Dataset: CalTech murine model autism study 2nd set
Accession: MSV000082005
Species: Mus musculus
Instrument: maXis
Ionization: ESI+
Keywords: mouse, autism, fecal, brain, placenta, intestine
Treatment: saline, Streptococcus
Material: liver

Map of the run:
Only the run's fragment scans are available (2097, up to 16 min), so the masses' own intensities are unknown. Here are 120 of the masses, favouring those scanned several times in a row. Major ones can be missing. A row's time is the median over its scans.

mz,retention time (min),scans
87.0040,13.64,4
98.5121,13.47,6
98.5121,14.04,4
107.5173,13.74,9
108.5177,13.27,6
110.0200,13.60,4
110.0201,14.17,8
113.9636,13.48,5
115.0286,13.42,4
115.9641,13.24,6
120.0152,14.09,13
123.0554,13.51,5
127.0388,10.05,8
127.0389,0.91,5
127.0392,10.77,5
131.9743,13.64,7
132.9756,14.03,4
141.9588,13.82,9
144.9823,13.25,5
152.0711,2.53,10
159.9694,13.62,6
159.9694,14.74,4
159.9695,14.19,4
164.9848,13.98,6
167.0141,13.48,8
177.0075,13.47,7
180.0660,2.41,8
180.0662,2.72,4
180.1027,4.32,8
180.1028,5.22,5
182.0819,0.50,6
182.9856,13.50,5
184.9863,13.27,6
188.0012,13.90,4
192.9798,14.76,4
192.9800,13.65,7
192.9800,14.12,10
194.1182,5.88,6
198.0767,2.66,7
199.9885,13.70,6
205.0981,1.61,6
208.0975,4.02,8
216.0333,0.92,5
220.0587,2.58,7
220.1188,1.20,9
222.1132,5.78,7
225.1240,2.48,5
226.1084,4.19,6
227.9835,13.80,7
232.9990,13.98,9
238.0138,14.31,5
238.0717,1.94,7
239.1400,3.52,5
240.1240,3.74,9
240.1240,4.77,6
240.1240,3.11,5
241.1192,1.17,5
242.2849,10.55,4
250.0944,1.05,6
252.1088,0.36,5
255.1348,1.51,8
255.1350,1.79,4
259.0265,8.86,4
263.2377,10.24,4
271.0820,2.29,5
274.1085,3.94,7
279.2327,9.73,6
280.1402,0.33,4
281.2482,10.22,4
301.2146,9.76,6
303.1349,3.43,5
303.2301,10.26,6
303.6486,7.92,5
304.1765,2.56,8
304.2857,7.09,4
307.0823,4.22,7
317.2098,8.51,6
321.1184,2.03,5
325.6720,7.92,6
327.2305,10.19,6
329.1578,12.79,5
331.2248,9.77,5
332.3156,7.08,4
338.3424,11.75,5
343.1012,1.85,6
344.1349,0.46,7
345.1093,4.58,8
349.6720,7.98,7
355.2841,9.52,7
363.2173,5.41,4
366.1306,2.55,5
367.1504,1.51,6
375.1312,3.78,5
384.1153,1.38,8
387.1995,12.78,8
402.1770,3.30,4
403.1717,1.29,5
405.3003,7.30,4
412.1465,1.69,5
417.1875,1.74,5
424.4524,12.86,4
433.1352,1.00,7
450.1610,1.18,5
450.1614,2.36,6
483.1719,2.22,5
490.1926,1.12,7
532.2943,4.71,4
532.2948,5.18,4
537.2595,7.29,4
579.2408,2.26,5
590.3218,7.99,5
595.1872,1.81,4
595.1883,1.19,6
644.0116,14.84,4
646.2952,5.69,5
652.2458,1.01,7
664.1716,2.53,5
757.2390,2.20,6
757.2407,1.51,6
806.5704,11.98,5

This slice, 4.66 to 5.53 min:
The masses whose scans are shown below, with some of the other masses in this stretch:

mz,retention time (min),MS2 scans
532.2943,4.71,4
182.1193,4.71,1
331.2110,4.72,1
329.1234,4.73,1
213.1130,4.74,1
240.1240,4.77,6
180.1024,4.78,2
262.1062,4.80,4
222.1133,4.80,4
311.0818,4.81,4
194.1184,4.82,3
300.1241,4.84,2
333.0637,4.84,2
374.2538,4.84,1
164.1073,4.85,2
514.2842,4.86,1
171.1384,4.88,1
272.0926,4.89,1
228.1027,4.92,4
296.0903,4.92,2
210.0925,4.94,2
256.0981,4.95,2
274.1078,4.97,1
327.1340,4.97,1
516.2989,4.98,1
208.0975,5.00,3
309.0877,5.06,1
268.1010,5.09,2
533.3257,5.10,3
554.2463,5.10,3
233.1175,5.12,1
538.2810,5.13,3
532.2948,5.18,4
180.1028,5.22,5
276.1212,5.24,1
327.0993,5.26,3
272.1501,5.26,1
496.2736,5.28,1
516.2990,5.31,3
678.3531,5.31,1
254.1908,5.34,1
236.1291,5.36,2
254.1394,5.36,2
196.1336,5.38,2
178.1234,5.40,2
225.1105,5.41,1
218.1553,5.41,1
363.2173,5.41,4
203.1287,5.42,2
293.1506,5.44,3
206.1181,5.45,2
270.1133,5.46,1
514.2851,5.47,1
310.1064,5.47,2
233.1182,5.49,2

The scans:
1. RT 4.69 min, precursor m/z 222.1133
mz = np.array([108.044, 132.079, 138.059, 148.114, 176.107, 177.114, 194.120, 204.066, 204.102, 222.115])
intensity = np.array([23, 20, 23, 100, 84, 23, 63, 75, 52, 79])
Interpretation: C12H16NO3+; most likely C12H15NO3 as [M+H]+. No structure assigned.

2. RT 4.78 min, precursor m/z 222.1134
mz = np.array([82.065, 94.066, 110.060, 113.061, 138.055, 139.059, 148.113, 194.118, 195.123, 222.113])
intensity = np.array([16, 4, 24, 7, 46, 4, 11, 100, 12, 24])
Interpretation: The ion is C12H16NO3+.
Peaks:
- 222.113 precursor
- 194.118 C11H16NO2+ loss of CO
- 148.113 C10H14N+ loss of C2H2O3
- 138.055 C7H8NO2+ loss of C5H8O
- 113.061 C6H9O2+ loss of C6H7NO
- 110.060 C6H8NO+ loss of C6H8O2
- 94.066 C6H8N+ loss of C6H8O3
- 82.065 C5H8N+ loss of C7H8O3

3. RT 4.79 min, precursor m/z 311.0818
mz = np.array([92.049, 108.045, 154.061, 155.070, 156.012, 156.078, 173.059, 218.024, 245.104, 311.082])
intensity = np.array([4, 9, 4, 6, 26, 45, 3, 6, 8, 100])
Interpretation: Sulfadimethoxine, COc1cc(NS(=O)(=O)c2ccc(N)cc2)nc(OC)n1 or a close isomer (C12H14N4O4S, [M+H]+). Likely class: Benzene and substituted derivatives.
Ranked candidates for C12H14N4O4S [M+H]+:
- Sulfadimethoxine, COc1cc(NS(=O)(=O)c2ccc(N)cc2)nc(OC)n1: 0.39
- sulphamoprine, COc1cc(OC)nc(NS(=O)(=O)c2ccc(N)cc2)n1: 0.09
- Sulfadoxine, COc1ncnc(NS(=O)(=O)c2ccc(N)cc2)c1OC: 0.05
- other: 0.47
Peaks:
- 311.082 precursor
- 245.104 C12H13N4O2+ loss of H2O2S
- 218.024 C6H8N3O4S+ loss of C6H7N
- 156.078 C6H10N3O2+ loss of C6H5NO2S
- 156.012 C6H6NO2S+ loss of C6H9N3O2
- 155.070 C8H11O3+ loss of C4H4N4OS
- 154.061 C6H8N3O2+ loss of C6H7NO2S
- 108.045 C6H6NO+
- 92.049 C6H6N+

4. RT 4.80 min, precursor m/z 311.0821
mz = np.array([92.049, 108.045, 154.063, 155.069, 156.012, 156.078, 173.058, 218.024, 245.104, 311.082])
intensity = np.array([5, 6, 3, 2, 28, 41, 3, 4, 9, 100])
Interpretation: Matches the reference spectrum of Sulfadimethoxine. Formula C12H14N4O4S, ion [M+H]+, structure COc1cc(NS(=O)(=O)c2ccc(N)cc2)nc(OC)n1. The isomer Sulfadoxine (COc1ncnc(NS(=O)(=O)c2ccc(N)cc2)c1OC) fits about as well. Compound class: Benzene and substituted derivatives.
Peaks:
- 311.082 precursor
- 245.104 C12H13N4O2+ loss of H2O2S
- 218.024 C6H8N3O4S+ loss of C6H7N
- 156.078 C6H10N3O2+ loss of C6H5NO2S
- 156.012 C6H6NO2S+ loss of C6H9N3O2
- 108.045 C6H6NO+
- 92.049 C6H6N+

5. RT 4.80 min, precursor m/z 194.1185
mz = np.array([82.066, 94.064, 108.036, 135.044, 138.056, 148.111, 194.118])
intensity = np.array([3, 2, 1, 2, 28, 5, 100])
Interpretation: The ion is C11H16NO2+. May be an in-source fragment.
Peaks:
- 194.118 precursor
- 148.111 C10H14N+ loss of CH2O2
- 138.056 C7H8NO2+ loss of C4H8
- 135.044 C8H7O2+ loss of C3H9N
- 82.066 C5H8N+ loss of C6H8O2

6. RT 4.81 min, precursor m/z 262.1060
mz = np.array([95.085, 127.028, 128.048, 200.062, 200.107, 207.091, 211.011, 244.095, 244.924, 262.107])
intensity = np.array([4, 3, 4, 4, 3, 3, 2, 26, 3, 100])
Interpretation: Ion formula probably C14H16NO4+. A better scan would help confirm this.

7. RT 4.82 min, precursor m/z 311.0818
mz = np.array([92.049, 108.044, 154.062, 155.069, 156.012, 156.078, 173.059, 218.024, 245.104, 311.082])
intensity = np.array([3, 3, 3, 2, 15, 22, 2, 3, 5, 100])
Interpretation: Putatively Sulfadimethoxine (C12H14N4O4S, [M+H]+): COc1cc(NS(=O)(=O)c2ccc(N)cc2)nc(OC)n1 Could also be Sulfadoxine (COc1ncnc(NS(=O)(=O)c2ccc(N)cc2)c1OC). (Benzenoids / Benzene and substituted derivatives).
Peaks:
- 311.082 precursor
- 245.104 C12H13N4O2+ loss of H2O2S
- 218.024 C6H8N3O4S+ loss of C6H7N
- 156.078 C6H10N3O2+ loss of C6H5NO2S
- 156.012 C6H6NO2S+ loss of C6H9N3O2
- 154.062 C6H8N3O2+ loss of C6H7NO2S
- 108.044 C6H6NO+
- 92.049 C6H6N+

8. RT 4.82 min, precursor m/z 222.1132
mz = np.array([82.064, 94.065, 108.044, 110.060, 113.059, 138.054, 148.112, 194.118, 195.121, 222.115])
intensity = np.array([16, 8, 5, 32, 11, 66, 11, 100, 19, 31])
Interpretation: The ion is C12H16NO3+.
Peaks:
- 222.115 precursor
- 194.118 C11H16NO2+ loss of CO
- 148.112 C10H14N+ loss of C2H2O3
- 138.054 C7H8NO2+ loss of C5H8O
- 110.060 C6H8NO+ loss of C6H8O2
- 108.044 C6H6NO+ loss of C6H10O2
- 94.065 C6H8N+ loss of C6H8O3
- 82.064 C5H8N+ loss of C7H8O3

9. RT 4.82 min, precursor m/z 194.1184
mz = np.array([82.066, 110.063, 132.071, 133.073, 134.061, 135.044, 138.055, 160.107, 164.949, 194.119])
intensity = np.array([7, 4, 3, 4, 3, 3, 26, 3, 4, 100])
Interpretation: The ion is C11H16NO2+. May be an in-source fragment.
Peaks:
- 194.119 precursor
- 138.055 C7H8NO2+ loss of C4H8
- 135.044 C8H7O2+ loss of C3H9N
- 134.061 C8H8NO+ loss of C3H8O
- 82.066 C5H8N+ loss of C6H8O2

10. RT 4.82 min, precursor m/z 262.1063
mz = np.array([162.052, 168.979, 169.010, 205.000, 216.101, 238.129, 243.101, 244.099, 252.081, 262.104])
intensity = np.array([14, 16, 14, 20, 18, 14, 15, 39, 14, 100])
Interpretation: Ion formula probably C12H17NNaO4+. Another ion of the same compound would help confirm this.

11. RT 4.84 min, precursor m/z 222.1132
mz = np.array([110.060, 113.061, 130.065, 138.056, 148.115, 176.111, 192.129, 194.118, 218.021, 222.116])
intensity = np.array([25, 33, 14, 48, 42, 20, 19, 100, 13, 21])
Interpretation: C12H16NO3+; most likely C12H15NO3 as [M+H]+. No structure assigned. A better scan would help confirm this.
Ranked candidates for C12H15NO3 [M+H]+:
- CCC(C)C1C(=O)OCc2ccc(C=O)n21: 0.37
- Cc1ccc(C=O)n1C1C(=O)OC(C)C1C (in silico): 0.03
- other: 0.60
Peaks:
- 194.118 C11H16NO2+ loss of CO
- 138.056 C7H8NO2+ loss of C5H8O
- 130.065 C9H8N+ loss of C3H8O3
- 113.061 C6H9O2+ loss of C6H7NO
- 110.060 C6H8NO+ loss of C6H8O2

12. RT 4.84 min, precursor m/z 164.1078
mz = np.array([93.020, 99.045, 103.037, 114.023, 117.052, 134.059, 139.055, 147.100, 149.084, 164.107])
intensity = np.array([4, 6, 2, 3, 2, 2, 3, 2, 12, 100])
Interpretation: Ion formula probably C10H14NO+.

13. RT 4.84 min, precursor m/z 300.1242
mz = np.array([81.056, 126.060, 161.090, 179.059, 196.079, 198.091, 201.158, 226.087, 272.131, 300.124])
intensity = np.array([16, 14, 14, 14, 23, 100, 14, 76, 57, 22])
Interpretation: C17H18NO4+; most likely C17H17NO4 as [M+H]+. No structure assigned.
Peaks:
- 300.124 precursor
- 272.131 C16H18NO3+ loss of CO
- 226.087 C14H12NO2+ loss of C3H6O2
- 198.091 C13H12NO+ loss of C4H6O3
- 179.059 C9H9NO3+•

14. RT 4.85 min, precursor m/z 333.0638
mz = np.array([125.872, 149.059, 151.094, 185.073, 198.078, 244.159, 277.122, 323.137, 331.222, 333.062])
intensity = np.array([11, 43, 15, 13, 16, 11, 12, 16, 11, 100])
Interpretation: Comes out with scan 3, and the two masses fit one molecule, C12H14N4O4S, as [M+H]+ there and [M+Na]+ here. That would make the ion C12H14N4NaO4S+.

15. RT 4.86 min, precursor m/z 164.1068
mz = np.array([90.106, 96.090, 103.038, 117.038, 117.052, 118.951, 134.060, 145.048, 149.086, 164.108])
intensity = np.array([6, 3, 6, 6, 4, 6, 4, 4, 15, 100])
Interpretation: C10H14NO+; most likely C10H13NO as [M+H]+. No structure assigned.

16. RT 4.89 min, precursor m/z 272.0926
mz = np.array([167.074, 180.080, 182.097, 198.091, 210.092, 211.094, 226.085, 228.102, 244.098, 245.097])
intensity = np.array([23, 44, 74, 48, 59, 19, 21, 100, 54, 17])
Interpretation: The ion is C15H14NO4+.
Peaks:
- 244.098 C14H14NO3+ loss of CO
- 228.102 C14H14NO2+ loss of CO2
- 210.092 C14H12NO+ loss of CH2O3
- 198.091 C13H12NO+ loss of C2H2O3
- 182.097 C13H12N+ loss of C2H2O4
- 180.080 C13H10N+ loss of C2H4O4
- 167.074 C12H9N+•

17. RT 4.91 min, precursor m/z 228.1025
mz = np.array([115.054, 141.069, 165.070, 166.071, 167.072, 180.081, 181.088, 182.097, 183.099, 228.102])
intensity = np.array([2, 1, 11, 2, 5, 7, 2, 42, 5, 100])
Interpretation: The ion is C14H14NO2+.
Peaks:
- 228.102 precursor
- 182.097 C13H12N+ loss of CH2O2
- 180.081 C13H10N+ loss of CH4O2
- 167.072 C12H9N+•
- 165.070 C13H9+ loss of CH5NO2
- 115.054 C9H7+ loss of C5H7NO2

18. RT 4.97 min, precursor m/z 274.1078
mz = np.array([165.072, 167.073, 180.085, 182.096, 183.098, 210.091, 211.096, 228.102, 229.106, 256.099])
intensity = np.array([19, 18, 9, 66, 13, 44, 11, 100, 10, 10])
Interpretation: C15H16NO4+; most likely C15H15NO4 as [M+H]+. No structure assigned.
Peaks:
- 256.099 C15H14NO3+ loss of H2O
- 228.102 C14H14NO2+ loss of CH2O2
- 210.091 C14H12NO+ loss of CH2O2 + H2O
- 182.096 C13H12N+ loss of C2H4O4
- 167.073 C12H9N+•

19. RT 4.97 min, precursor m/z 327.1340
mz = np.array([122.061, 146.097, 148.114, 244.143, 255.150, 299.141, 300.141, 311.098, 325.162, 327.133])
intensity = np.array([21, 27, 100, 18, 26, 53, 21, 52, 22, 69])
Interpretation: Neutral losses: CO to 299.141. By mass alone: 146.097 C10H12N+. No formula scored well. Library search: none.

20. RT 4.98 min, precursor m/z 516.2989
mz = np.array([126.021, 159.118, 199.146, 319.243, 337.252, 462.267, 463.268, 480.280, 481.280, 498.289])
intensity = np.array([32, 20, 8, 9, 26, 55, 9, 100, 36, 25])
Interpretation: taurohyocholic acid, CC(CCC(=O)NCCS(=O)(=O)O)C1CCC2C3C(O)C(O)C4CC(O)CCC4(C)C3CCC12C or a close isomer (C26H45NO7S, [M+H]+). Likely class: Steroids and steroid derivatives.
Ranked candidates for C26H45NO7S [M+H]+:
- taurohyocholic acid, CC(CCC(=O)NCCS(=O)(=O)O)C1CCC2C3C(O)C(O)C4CC(O)CCC4(C)C3CCC12C: 0.28
- CC(CCC(=O)NCCS(=O)(=O)O)C1CCC2C3CC(O)C4CC(O)CCC4(C)C3CC(O)C12C: 0.07
- CC(CCC(=O)NCCS(=O)(=O)O)C1CCC2C3(O)CCC4CC(O)CCC4(C)C3CC(O)C12C: 0.05
- other: 0.60
Peaks:
- 498.289 C26H44NO6S+ loss of H2O
- 480.280 C26H42NO5S+ loss of 2 H2O
- 462.267 C26H40NO4S+ loss of 3 H2O
- 337.252 C24H33O+
- 319.243 C24H31+
- 159.118 C12H15+
- 126.021 C2H8NO3S+

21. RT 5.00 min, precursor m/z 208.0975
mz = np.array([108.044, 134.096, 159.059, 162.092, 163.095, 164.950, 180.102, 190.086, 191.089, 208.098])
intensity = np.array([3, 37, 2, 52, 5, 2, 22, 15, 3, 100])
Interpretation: C11H14NO3+; most likely C11H13NO3 as [M+H]+. No structure assigned.
Peaks:
- 208.098 precursor
- 190.086 C11H12NO2+ loss of H2O
- 180.102 C10H14NO2+ loss of CO
- 162.092 C10H12NO+ loss of CH2O2
- 134.096 C9H12N+ loss of C2H2O3
- 108.044 C6H6NO+ loss of C5H8O2

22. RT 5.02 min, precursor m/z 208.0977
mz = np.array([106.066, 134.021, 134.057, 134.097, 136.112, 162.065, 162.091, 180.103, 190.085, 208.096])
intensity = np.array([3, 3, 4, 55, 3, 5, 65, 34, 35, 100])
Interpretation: The ion is C11H14NO3+.
Ranked candidates for C11H13NO3 [M+H]+:
- CC(C)C1C(=O)OCc2ccc(C=O)n21: 0.19
- other: 0.81
Peaks:
- 208.096 precursor
- 190.085 C11H12NO2+ loss of H2O
- 180.103 C10H14NO2+ loss of CO
- 162.091 C10H12NO+ loss of CH2O2
- 136.112 C9H14N+ loss of C2O3
- 134.097 C9H12N+ loss of C2H2O3
- 106.066 C7H8N+ loss of C4H6O3

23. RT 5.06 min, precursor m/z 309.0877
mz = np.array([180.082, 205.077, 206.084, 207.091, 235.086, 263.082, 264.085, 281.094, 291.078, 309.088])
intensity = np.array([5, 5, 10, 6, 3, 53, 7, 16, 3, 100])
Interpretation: C17H13N2O4+; most likely C17H12N2O4 as [M+H]+. No structure assigned. Likely class: Harmala alkaloids.
Ranked candidates for C17H12N2O4 [M+H]+:
- Flazin, O=C(O)c1cc2c([nH]c3ccccc32)c(-c2ccc(CO)o2)n1: 0.50
- other: 0.50
Peaks:
- 309.088 precursor
- 291.078 C17H11N2O3+ loss of H2O
- 281.094 C16H13N2O3+ loss of CO
- 263.082 C16H11N2O2+ loss of CH2O2
- 235.086 C15H11N2O+ loss of C2H2O3
- 207.091 C14H11N2+ loss of C3H2O4
- 206.084 C14H10N2+•
- 205.077 C14H9N2+ loss of C3H4O4
- 180.082 C13H10N+ loss of C4H3NO4

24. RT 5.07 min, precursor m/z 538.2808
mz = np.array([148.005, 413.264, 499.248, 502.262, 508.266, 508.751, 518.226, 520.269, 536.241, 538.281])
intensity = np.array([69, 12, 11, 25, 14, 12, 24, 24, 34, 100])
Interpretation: C26H45NNaO7S+; most likely C26H45NO7S as [M+Na]+. No structure assigned. Likely class: Steroids and steroid derivatives.
Peaks:
- 538.281 precursor
- 520.269 C26H43NNaO6S+ loss of H2O
- 413.264 C24H38NaO4+ loss of C2H7NO3S
- 148.005 C2H7NNaO3S+

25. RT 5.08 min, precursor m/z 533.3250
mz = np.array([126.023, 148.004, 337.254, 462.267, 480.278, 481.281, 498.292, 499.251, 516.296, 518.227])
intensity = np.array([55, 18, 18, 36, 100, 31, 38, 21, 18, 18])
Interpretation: Appears at about the same time as scan 24, and together they fit one molecule, C26H45NO7S, as [M+Na]+ there and [M+NH4]+ here. Tentatively taurohyocholic acid, CC(CCC(=O)NCCS(=O)(=O)O)C1CCC2C3C(O)C(O)C4CC(O)CCC4(C)C3CCC12C or a related isomer (C26H45NO7S, [M+NH4]+). Likely class: Steroids and steroid derivatives.
Ranked candidates for C26H45NO7S [M+NH4]+:
- taurohyocholic acid, CC(CCC(=O)NCCS(=O)(=O)O)C1CCC2C3C(O)C(O)C4CC(O)CCC4(C)C3CCC12C: 0.12
- other: 0.88
Peaks:
- 516.296 C26H46NO7S+ loss of NH3
- 498.292 C26H44NO6S+ loss of H2O + NH3
- 480.278 C26H42NO5S+ loss of 2 H2O + NH3
- 462.267 C26H40NO4S+
- 126.023 C2H8NO3S+

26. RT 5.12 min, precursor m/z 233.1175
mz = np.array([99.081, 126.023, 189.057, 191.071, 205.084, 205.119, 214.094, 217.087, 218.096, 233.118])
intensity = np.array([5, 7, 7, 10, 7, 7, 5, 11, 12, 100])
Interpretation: The ion is C14H17O3+.

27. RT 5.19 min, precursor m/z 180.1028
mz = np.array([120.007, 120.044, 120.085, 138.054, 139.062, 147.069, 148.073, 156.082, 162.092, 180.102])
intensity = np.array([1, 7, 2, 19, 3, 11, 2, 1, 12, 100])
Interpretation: C10H14NO2+; most likely C10H13NO2 as [M+H]+. No structure assigned.
Peaks:
- 180.102 precursor
- 162.092 C10H12NO+ loss of H2O
- 147.069 C9H9NO+•
- 139.062 C7H9NO2+•
- 138.054 C7H8NO2+ loss of C3H6
- 120.044 C7H6NO+ loss of C3H8O

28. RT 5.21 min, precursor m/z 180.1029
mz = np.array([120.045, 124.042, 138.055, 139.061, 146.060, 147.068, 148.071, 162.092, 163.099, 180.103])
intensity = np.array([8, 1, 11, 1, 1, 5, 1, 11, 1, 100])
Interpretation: C10H14NO2+; most likely C10H13NO2 as [M+H]+. No structure assigned.
Peaks:
- 180.103 precursor
- 163.099 C10H13NO+•
- 162.092 C10H12NO+ loss of H2O
- 147.068 C9H9NO+•
- 146.060 C9H8NO+
- 138.055 C7H8NO2+ loss of C3H6
- 120.045 C7H6NO+ loss of C3H8O

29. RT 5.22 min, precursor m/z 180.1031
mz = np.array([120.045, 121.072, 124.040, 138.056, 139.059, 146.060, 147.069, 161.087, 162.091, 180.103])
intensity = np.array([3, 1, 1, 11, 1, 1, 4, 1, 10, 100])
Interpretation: C10H14NO2+; most likely C10H13NO2 as [M+H]+. No structure assigned.
Peaks:
- 180.103 precursor
- 162.091 C10H12NO+ loss of H2O
- 147.069 C9H9NO+•
- 146.060 C9H8NO+
- 138.056 C7H8NO2+ loss of C3H6
- 124.040 C6H6NO2+ loss of C4H8
- 120.045 C7H6NO+ loss of C3H8O

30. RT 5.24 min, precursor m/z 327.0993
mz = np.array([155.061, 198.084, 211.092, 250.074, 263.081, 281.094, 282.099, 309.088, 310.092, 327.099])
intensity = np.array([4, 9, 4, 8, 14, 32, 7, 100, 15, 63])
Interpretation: C17H15N2O5+; most likely C17H14N2O5 as [M+H]+. No structure assigned.
Peaks:
- 327.099 precursor
- 309.088 C17H13N2O4+ loss of H2O
- 281.094 C16H13N2O3+ loss of CH2O2
- 263.081 C16H11N2O2+ loss of CH2O2 + H2O
- 155.061 C10H7N2+ loss of C7H8O5

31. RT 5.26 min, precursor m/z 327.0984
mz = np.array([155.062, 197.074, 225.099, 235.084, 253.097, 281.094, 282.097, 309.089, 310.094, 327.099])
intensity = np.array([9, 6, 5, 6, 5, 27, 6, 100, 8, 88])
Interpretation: C17H15N2O5+; most likely C17H14N2O5 as [M+H]+. No structure assigned.
Peaks:
- 309.089 C17H13N2O4+ loss of H2O
- 281.094 C16H13N2O3+ loss of CH2O2
- 253.097 C15H13N2O2+ loss of C2H2O3
- 155.062 C10H7N2+ loss of C7H8O5

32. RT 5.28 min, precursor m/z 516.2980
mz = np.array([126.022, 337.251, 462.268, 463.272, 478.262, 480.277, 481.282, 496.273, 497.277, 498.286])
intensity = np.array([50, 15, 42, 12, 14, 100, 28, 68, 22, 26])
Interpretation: The ion is C26H46NO7S+. Likely class: Steroids and steroid derivatives.
Peaks:
- 498.286 C26H44NO6S+ loss of H2O
- 480.277 C26H42NO5S+ loss of 2 H2O
- 462.268 C26H40NO4S+ loss of 3 H2O
- 337.251 C24H33O+
- 126.022 C2H8NO3S+

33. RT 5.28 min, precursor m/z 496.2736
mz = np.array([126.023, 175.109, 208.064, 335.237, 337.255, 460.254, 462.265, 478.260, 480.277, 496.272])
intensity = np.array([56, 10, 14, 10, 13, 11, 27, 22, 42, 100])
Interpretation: The ion is C26H42NO6S+. Likely class: Steroids and steroid derivatives.
Peaks:
- 496.272 precursor
- 478.260 C26H40NO5S+ loss of H2O
- 460.254 C26H38NO4S+ loss of 2 H2O
- 335.237 C24H31O+
- 208.064 C7H14NO4S+
- 126.023 C2H8NO3S+

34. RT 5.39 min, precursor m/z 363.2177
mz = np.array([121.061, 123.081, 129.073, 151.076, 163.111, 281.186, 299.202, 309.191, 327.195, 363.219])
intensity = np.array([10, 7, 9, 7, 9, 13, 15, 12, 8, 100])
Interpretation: C21H31O5+; most likely C21H30O5 as [M+H]+. No structure assigned.

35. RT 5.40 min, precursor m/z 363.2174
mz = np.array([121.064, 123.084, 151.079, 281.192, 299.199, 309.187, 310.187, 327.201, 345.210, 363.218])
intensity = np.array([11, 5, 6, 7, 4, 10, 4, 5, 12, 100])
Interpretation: Neutral losses: 3 H2O to 309.187. No formula scored well. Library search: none.

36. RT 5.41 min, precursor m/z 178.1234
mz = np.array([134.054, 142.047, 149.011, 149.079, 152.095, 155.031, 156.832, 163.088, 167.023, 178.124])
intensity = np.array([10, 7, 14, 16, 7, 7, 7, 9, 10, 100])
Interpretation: Ion formula probably C11H16NO+.

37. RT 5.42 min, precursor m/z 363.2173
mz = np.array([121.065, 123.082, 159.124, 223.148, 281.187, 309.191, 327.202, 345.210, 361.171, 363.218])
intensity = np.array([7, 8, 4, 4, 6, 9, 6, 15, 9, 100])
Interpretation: C21H31O5+; most likely C21H30O5 as [M+H]+. No structure assigned.

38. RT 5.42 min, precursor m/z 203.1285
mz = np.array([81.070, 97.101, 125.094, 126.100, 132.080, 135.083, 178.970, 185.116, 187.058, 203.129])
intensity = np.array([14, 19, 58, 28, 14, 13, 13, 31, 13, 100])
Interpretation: C10H19O4+; most likely C10H18O4 as [M+H]+. No structure assigned.

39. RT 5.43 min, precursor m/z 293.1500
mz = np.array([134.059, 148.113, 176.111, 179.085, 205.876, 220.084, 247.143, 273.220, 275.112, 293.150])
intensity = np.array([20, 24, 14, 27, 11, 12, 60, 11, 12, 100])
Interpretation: C15H21N2O4+; most likely C15H20N2O4 as [M+H]+. No structure assigned.
Peaks:
- 293.150 precursor
- 247.143 C14H19N2O2+ loss of CH2O2
- 220.084 C11H12N2O3+•
- 179.085 C14H11+
- 148.113 C10H14N+ loss of C5H7NO4
- 134.059 C8H8NO+ loss of C7H13NO3

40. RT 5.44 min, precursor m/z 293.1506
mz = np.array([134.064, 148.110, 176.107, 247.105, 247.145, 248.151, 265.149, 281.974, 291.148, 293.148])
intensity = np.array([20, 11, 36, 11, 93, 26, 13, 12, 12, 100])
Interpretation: C15H21N2O4+; most likely C15H20N2O4 as [M+H]+. No structure assigned.
Peaks:
- 293.148 precursor
- 247.145 C14H19N2O2+ loss of CH2O2
- 176.107 C11H14NO+ loss of C4H7NO3

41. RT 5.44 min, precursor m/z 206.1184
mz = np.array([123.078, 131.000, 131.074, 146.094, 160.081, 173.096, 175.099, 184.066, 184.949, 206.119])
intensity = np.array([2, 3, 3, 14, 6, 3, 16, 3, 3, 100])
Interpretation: C12H16NO2+; most likely C12H15NO2 as [M+H]+. No structure assigned.

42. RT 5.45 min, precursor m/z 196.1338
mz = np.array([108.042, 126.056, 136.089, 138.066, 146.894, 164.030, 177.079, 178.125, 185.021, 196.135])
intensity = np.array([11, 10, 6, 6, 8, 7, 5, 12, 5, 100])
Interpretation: The ion is C11H18NO2+.

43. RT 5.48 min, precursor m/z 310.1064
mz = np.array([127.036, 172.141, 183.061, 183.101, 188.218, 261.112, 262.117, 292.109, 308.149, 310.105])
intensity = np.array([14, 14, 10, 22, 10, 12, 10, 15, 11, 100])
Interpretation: No formula scored well. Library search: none.

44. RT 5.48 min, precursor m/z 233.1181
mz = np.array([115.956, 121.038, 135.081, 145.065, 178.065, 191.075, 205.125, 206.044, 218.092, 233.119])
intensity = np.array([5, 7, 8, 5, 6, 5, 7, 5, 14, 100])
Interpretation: Ion formula probably C14H17O3+.

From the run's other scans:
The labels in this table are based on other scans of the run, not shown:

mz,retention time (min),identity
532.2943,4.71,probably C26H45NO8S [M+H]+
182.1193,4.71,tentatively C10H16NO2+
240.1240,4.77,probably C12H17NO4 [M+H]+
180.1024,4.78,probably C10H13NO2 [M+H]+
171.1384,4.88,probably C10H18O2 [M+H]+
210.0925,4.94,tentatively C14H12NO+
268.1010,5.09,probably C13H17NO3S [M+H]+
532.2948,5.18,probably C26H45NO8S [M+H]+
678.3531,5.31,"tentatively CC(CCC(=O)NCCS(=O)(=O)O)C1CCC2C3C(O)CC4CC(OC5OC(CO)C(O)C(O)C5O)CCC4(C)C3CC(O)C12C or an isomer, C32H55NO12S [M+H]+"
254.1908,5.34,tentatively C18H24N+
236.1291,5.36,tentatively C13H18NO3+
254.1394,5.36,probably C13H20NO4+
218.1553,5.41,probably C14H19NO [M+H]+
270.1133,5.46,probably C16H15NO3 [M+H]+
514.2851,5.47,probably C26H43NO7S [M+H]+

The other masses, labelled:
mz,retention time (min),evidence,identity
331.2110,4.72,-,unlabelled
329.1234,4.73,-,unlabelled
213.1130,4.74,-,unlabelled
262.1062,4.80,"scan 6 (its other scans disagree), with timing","tentatively C14H16NO4+, though it may just be [M+Na]+ of the molecule that gives 240.1240 (C12H17NO4)"
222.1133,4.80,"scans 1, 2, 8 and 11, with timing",probably [M+H-H2O]+ of the molecule that gives 240.1240 (C12H17NO4)
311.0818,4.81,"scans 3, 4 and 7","Sulfadimethoxine or an isomer, C12H14N4O4S [M+H]+, often an added standard"
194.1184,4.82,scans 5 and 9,C11H16NO2+
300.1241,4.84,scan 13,probably C17H17NO4 [M+H]+
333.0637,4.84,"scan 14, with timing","probably [M+Na]+ of the molecule that gives 311.0818 (Sulfadimethoxine or an isomer), often an added standard"
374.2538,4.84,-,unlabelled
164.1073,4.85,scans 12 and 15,probably C10H13NO [M+H]+
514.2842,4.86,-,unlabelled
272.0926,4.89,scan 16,C15H14NO4+
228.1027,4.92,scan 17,C14H14NO2+
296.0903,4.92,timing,probably [M+Na]+ of the molecule that gives 274.1078 (C15H15NO4)
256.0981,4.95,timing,probably [M+H-H2O]+ of the molecule that gives 274.1078 (C15H15NO4)
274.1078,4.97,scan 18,probably C15H15NO4 [M+H]+
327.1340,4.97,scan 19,unlabelled
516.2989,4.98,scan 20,"taurohyocholic acid or an isomer, C26H45NO7S [M+H]+"
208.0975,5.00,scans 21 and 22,probably C11H13NO3 [M+H]+
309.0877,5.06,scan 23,probably C17H12N2O4 [M+H]+
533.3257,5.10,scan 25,"tentatively taurohyocholic acid or an isomer, C26H45NO7S [M+NH4]+"
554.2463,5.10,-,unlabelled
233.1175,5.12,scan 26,probably C14H17O3+
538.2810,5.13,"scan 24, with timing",probably [M+Na]+ of the molecule that gives 533.3257 (tentatively taurohyocholic acid or an isomer)
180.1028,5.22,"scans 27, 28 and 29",probably C10H13NO2 [M+H]+
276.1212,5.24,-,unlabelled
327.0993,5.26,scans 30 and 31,probably C17H14N2O5 [M+H]+
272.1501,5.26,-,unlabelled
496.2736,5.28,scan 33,C26H42NO6S+
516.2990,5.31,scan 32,C26H46NO7S+
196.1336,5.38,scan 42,probably C11H18NO2+
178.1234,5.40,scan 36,tentatively C11H16NO+
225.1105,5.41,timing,probably [M+Na]+ of the molecule that gives 203.1287 (C10H18O4)
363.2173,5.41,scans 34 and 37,probably C21H30O5 [M+H]+
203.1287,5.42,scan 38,probably C10H18O4 [M+H]+
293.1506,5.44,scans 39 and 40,probably C15H20N2O4 [M+H]+
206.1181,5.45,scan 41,probably C12H15NO2 [M+H]+
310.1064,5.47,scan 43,unlabelled
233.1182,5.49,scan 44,tentatively C14H17O3+

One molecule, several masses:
- At 4.77 min, 2 masses probably come from one molecule, C12H17NO4: 240.1240 [M+H]+ and 222.1133 [M+H-H2O]+.
- At 4.81 min, 2 masses probably come from one molecule, Sulfadimethoxine or an isomer (C12H14N4O4S), often an added standard: 311.0818 [M+H]+ and 333.0637 [M+Na]+.
- At 4.97 min, 3 masses probably come from one molecule, C15H15NO4: 274.1078 [M+H]+, 296.0903 [M+Na]+ and 256.0981 [M+H-H2O]+.
- At 5.10 min, 2 masses probably come from one molecule, tentatively taurohyocholic acid or an isomer (C26H45NO7S): 533.3257 [M+NH4]+ and 538.2810 [M+Na]+.
- At 5.42 min, 2 masses probably come from one molecule, C10H18O4: 203.1287 [M+H]+ and 225.1105 [M+Na]+.